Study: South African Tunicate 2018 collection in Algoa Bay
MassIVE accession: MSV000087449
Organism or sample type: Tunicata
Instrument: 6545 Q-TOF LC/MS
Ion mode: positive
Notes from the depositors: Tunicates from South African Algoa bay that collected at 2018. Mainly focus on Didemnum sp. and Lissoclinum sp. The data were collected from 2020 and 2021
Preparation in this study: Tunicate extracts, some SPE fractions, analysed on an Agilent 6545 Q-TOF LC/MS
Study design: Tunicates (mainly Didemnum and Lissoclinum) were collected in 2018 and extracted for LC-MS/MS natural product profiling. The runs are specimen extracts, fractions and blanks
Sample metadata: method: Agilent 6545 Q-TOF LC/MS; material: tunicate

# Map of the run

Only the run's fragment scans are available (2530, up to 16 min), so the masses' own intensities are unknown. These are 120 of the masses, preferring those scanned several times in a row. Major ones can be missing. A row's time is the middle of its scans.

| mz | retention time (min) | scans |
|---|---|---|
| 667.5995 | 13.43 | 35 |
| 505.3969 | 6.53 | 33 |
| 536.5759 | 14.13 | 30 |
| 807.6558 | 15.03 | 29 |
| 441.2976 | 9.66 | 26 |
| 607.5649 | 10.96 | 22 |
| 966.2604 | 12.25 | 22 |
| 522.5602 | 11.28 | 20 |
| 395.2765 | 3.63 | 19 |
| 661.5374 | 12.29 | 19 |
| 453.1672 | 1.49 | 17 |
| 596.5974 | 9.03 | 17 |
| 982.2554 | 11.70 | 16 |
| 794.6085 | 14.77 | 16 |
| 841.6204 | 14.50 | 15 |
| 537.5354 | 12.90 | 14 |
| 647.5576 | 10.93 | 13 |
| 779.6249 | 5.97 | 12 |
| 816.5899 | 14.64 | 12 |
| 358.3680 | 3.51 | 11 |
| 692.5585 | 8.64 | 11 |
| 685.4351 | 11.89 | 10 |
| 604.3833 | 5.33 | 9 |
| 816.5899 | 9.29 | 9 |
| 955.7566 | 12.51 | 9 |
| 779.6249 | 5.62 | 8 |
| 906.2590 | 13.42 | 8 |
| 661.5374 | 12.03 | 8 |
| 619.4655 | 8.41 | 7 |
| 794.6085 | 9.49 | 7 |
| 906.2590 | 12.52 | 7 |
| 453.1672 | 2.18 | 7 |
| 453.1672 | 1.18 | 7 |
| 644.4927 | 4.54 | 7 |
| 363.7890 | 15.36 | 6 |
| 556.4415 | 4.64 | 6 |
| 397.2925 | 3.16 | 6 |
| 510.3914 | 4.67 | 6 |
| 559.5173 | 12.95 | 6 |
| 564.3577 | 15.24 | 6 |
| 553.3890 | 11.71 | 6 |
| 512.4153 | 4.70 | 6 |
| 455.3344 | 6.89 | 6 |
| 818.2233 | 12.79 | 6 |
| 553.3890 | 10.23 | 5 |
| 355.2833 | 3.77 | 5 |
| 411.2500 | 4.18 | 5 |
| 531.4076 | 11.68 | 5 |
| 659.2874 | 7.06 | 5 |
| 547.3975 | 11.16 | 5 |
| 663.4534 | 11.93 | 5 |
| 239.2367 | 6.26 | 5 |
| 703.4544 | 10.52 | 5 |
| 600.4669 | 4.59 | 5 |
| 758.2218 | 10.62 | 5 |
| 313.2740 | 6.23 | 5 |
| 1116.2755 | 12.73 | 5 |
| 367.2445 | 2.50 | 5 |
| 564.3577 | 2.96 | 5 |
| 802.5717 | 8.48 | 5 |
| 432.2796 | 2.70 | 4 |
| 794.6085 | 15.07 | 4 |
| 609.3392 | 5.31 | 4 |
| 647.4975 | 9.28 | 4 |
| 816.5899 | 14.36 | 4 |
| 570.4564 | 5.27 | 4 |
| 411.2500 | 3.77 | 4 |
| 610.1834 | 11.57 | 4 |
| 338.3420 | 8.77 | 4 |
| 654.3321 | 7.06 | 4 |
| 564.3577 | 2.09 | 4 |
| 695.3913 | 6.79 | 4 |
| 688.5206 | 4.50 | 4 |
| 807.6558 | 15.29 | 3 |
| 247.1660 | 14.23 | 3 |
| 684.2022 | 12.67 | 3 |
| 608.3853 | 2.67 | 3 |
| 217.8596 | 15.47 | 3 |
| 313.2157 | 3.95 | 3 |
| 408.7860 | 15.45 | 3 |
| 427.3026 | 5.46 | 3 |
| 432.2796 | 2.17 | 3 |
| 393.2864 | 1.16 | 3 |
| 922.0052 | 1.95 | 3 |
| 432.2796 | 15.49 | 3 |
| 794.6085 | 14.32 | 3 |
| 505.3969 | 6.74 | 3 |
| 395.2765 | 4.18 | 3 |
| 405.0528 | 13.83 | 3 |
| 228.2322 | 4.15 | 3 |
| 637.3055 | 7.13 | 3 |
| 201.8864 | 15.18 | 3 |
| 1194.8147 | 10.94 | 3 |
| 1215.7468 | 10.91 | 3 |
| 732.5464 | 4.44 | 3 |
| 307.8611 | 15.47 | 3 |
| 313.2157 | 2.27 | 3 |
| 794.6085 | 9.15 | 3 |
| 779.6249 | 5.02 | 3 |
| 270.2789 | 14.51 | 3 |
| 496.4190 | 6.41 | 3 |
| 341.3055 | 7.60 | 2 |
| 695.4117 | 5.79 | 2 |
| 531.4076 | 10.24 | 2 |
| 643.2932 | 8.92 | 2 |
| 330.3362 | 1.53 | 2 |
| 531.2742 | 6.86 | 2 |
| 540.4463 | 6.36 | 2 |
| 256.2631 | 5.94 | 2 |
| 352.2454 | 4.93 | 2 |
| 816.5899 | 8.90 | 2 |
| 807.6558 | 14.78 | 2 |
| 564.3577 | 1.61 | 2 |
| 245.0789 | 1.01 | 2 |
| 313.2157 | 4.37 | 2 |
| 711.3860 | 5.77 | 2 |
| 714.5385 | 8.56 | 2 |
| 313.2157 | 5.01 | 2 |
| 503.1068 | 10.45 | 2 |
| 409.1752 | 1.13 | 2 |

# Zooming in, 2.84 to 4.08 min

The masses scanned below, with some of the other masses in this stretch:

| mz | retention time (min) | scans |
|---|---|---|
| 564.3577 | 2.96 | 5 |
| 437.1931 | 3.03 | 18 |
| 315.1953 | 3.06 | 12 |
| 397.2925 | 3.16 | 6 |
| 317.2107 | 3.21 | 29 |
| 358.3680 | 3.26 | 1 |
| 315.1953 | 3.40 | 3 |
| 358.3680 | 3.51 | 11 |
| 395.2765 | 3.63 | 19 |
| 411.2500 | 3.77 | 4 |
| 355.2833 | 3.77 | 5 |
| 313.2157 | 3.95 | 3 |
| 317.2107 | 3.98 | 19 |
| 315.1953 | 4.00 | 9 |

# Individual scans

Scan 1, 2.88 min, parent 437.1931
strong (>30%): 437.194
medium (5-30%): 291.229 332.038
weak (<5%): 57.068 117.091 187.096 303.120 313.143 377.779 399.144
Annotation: Ion formula probably C24H30NaO6+. This scan alone may not settle the call.

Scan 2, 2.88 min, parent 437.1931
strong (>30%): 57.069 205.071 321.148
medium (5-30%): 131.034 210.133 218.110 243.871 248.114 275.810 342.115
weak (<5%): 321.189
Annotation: Ion formula probably C24H30NaO6+. This scan alone may not settle the call.
Peak assignments: 57.069: C4H9+; 131.034: C5H7O4+; 205.071: C8H13O6+; 321.148: C21H21O3+

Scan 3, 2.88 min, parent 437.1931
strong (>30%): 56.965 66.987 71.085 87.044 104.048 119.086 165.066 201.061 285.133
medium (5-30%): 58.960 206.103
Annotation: Ion formula probably C24H30NaO6+. This scan alone may not settle the call.

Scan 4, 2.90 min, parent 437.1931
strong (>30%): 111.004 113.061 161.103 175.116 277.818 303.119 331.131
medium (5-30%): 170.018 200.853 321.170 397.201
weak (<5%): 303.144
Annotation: Ion formula probably C24H30NaO6+. This scan alone may not settle the call.

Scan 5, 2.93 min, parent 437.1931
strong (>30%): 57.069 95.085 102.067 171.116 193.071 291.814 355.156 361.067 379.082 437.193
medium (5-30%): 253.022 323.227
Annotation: Ion formula probably C24H30NaO6+. This scan alone may not settle the call.

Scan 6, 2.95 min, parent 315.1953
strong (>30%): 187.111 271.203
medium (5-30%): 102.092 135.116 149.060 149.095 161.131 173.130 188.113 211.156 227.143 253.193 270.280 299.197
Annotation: Ion C20H27O3+, likely [M+H]+ of C20H26O3; structure open.

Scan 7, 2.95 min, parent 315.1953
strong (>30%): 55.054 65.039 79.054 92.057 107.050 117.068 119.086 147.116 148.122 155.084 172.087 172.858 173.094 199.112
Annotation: The ion is C20H27O3+.

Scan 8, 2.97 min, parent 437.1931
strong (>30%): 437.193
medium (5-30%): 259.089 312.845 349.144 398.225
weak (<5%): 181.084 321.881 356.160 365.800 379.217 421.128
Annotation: Ion formula probably C24H30NaO6+. This scan alone may not settle the call.

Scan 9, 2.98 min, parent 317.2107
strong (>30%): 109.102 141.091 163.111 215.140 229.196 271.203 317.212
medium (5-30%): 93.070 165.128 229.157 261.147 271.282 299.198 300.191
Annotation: Ion C20H29O3+, likely [M+H]+ of C20H28O3; structure open.

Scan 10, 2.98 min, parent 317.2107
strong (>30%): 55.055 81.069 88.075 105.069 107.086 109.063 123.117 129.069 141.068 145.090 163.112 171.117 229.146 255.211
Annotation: The ion is C20H29O3+.
Peak assignments: 55.055: C4H7+; 81.069: C6H9+; 105.069: C8H9+; 107.086: C8H11+; 123.117: C9H15+; 129.069: C10H9+; 163.112: C11H15O+; 171.117: C13H15+; 255.211: C19H27+ loss of CH2O3

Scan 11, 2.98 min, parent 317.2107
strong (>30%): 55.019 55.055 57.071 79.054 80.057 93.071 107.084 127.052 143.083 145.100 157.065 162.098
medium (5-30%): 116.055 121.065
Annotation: The ion is C20H29O3+.

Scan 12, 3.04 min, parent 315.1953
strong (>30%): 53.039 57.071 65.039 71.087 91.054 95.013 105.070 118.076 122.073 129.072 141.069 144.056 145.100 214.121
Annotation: The ion is C20H27O3+.
Peak assignments: 53.039: C4H5+; 57.071: C4H9+; 65.039: C5H5+; 91.054: C7H7+; 95.013: C5H3O2+; 105.070: C8H9+; 122.073: C8H10O+•; 141.069: C11H9+; 144.056: C10H8O+•

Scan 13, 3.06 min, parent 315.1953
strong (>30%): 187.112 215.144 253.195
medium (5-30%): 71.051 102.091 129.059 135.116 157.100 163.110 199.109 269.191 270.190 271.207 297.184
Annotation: The ion is C20H27O3+.
Peak assignments: 135.116: C10H15+; 157.100: C12H13+; 187.112: C13H15O+; 253.195: C19H25+ loss of CH2O3; 269.191: C19H25O+ loss of CH2O2; 271.207: C19H27O+ loss of CO2; 297.184: C20H25O2+ loss of H2O

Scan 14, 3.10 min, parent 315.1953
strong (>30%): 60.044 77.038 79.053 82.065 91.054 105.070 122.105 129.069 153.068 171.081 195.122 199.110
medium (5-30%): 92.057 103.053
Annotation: The ion is C20H27O3+.
Peak assignments: 77.038: C6H5+; 79.053: C6H7+; 91.054: C7H7+; 103.053: C8H7+; 105.070: C8H9+; 129.069: C10H9+; 171.081: C12H11O+

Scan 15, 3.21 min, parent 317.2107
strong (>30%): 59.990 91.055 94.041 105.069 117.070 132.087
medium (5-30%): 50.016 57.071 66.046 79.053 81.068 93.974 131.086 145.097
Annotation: The ion is C20H29O3+.
Peak assignments: 50.016: C4H2+•; 57.071: C4H9+; 91.055: C7H7+; 94.041: C6H6O+•; 105.069: C8H9+; 117.070: C9H9+; 131.086: C10H11+

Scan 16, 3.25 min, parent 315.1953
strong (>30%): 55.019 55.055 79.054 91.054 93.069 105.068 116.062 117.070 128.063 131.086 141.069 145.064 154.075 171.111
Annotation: The ion is C20H27O3+.
Peak assignments: 55.055: C4H7+; 79.054: C6H7+; 91.054: C7H7+; 93.069: C7H9+; 116.062: C9H8+•; 117.070: C9H9+; 128.063: C10H8+•; 131.086: C10H11+; 145.064: C10H9O+

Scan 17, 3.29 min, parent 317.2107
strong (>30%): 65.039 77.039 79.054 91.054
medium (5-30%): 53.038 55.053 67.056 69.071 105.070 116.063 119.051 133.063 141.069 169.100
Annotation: The ion is C20H29O3+.
Peak assignments: 53.038: C4H5+; 65.039: C5H5+; 77.039: C6H5+; 79.054: C6H7+; 91.054: C7H7+; 105.070: C8H9+; 116.063: C9H8+•

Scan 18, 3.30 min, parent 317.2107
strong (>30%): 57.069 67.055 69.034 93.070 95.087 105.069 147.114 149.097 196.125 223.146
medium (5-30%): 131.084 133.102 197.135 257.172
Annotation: The ion is C20H29O3+.
Peak assignments: 57.069: C4H9+; 67.055: C5H7+; 69.034: C4H5O+; 93.070: C7H9+; 105.069: C8H9+; 149.097: C10H13O+; 196.125: C15H16+•

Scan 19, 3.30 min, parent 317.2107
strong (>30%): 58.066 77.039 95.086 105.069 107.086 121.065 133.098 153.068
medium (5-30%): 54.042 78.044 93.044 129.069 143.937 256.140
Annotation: The ion is C20H29O3+.
Peak assignments: 77.039: C6H5+; 95.086: C7H11+; 105.069: C8H9+; 107.086: C8H11+; 121.065: C8H9O+; 129.069: C10H9+

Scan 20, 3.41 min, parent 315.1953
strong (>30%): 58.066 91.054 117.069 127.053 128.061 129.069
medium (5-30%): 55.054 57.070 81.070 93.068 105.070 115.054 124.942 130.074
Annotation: The ion is C20H27O3+.
Peak assignments: 55.054: C4H7+; 57.070: C4H9+; 81.070: C6H9+; 91.054: C7H7+; 105.070: C8H9+; 115.054: C9H7+; 117.069: C9H9+; 128.061: C10H8+•; 129.069: C10H9+

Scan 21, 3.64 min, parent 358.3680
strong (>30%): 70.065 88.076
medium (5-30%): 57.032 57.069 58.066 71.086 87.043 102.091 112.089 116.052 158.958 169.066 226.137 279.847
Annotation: The ion is C22H48NO2+.
Candidates, with the chance of each: Stearyldiethanolamine, CCCCCCCCCCCCCCCCCCN(CCO)CCO as [M+H]+, p=0.17; Butyl stearate, CCCCCCCCCCCCCCCCCC(=O)OCCCC as [M+NH4]+, p=0.04; none of these, p=0.79
Peak assignments: 58.066: C3H8N+; 70.065: C4H8N+; 71.086: C5H11+; 88.076: C4H10NO+; 102.091: C5H12NO+

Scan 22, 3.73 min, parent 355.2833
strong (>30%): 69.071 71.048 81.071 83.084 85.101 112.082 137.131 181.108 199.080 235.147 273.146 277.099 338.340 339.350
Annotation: Ion formula probably C21H39O4+. Much of the strong signal is not assigned to this ion.

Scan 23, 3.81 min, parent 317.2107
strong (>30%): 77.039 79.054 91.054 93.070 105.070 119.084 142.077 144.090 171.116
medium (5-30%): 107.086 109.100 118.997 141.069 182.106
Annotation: The ion is C20H29O3+.
Candidates, with the chance of each: PGI2, CCCCCC(O)C=CC1C(O)CC2OC(=CCCCC(=O)O)CC21 as [M+H-2H2O]+, p=0.05; methandienone m, CC12C=CC(=O)C=C1C(O)CC1C2CCC2(C)C1CCC2(C)O as [M+H]+, p=0.05; none of these, p=0.90
Peak assignments: 77.039: C6H5+; 79.054: C6H7+; 91.054: C7H7+; 93.070: C7H9+; 105.070: C8H9+; 107.086: C8H11+; 142.077: C11H10+•

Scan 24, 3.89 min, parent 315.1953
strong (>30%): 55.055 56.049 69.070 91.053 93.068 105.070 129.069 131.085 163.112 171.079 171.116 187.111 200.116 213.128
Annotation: The ion is C20H27O3+.
Peak assignments: 55.055: C4H7+; 69.070: C5H9+; 105.070: C8H9+; 129.069: C10H9+; 131.085: C10H11+; 163.112: C11H15O+; 171.116: C13H15+; 187.111: C13H15O+; 213.128: C15H17O+

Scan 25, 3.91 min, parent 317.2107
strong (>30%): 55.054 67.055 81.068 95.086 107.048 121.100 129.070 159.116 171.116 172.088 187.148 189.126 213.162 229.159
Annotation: The ion is C20H29O3+.
Peak assignments: 55.054: C4H7+; 67.055: C5H7+; 95.086: C7H11+; 129.070: C10H9+; 159.116: C12H15+; 171.116: C13H15+; 172.088: C12H12O+•; 187.148: C14H19+; 189.126: C13H17O+; 229.159: C16H21O+ loss of C4H8O2

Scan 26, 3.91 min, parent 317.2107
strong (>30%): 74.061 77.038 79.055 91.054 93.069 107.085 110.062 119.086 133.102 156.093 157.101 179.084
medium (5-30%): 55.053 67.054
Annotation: The ion is C20H29O3+.
Peak assignments: 55.053: C4H7+; 67.054: C5H7+; 77.038: C6H5+; 79.055: C6H7+; 91.054: C7H7+; 93.069: C7H9+; 107.085: C8H11+; 119.086: C9H11+; 133.102: C10H13+; 156.093: C12H12+•; 157.101: C12H13+

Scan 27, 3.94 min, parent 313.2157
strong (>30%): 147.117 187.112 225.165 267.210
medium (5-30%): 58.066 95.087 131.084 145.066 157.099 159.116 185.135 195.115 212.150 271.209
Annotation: The ion is C21H29O2+.
Peak assignments: 147.117: C11H15+; 159.116: C12H15+; 187.112: C13H15O+; 225.165: C17H21+ loss of C4H8O2; 267.210: C20H27+ loss of CH2O2

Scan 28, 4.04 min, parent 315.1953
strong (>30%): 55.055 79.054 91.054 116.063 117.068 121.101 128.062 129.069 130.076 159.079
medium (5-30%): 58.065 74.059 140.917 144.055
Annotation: The ion is C20H27O3+.
Peak assignments: 55.055: C4H7+; 79.054: C6H7+; 91.054: C7H7+; 121.101: C9H13+; 128.062: C10H8+•; 129.069: C10H9+; 159.079: C11H11O+

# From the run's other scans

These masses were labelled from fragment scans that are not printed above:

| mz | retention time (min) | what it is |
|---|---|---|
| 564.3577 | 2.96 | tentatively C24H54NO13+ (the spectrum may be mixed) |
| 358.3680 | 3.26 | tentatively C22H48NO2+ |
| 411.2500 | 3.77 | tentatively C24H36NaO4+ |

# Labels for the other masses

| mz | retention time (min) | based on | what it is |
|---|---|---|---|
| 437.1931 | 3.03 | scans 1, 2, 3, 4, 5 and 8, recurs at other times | tentatively C24H30NaO6+ (perhaps background, or a peak's tail) |
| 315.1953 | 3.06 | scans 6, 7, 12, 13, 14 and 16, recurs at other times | probably C20H26O3 [M+H]+ (perhaps background, or a peak's tail) |
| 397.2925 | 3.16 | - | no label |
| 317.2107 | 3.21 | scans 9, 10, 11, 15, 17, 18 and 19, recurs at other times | probably C20H28O3 [M+H]+ (perhaps background, or a peak's tail) |
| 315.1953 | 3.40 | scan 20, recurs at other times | C20H27O3+ (perhaps background, or a peak's tail) |
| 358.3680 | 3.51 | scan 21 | C22H48NO2+ |
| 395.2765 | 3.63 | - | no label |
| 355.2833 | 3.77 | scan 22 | tentatively C21H39O4+ (the spectrum may be mixed) |
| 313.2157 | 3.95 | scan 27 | C21H29O2+ |
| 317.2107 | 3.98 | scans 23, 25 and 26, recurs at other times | C20H29O3+ (perhaps background, or a peak's tail) |
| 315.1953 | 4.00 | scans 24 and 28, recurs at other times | C20H27O3+ (perhaps background, or a peak's tail) |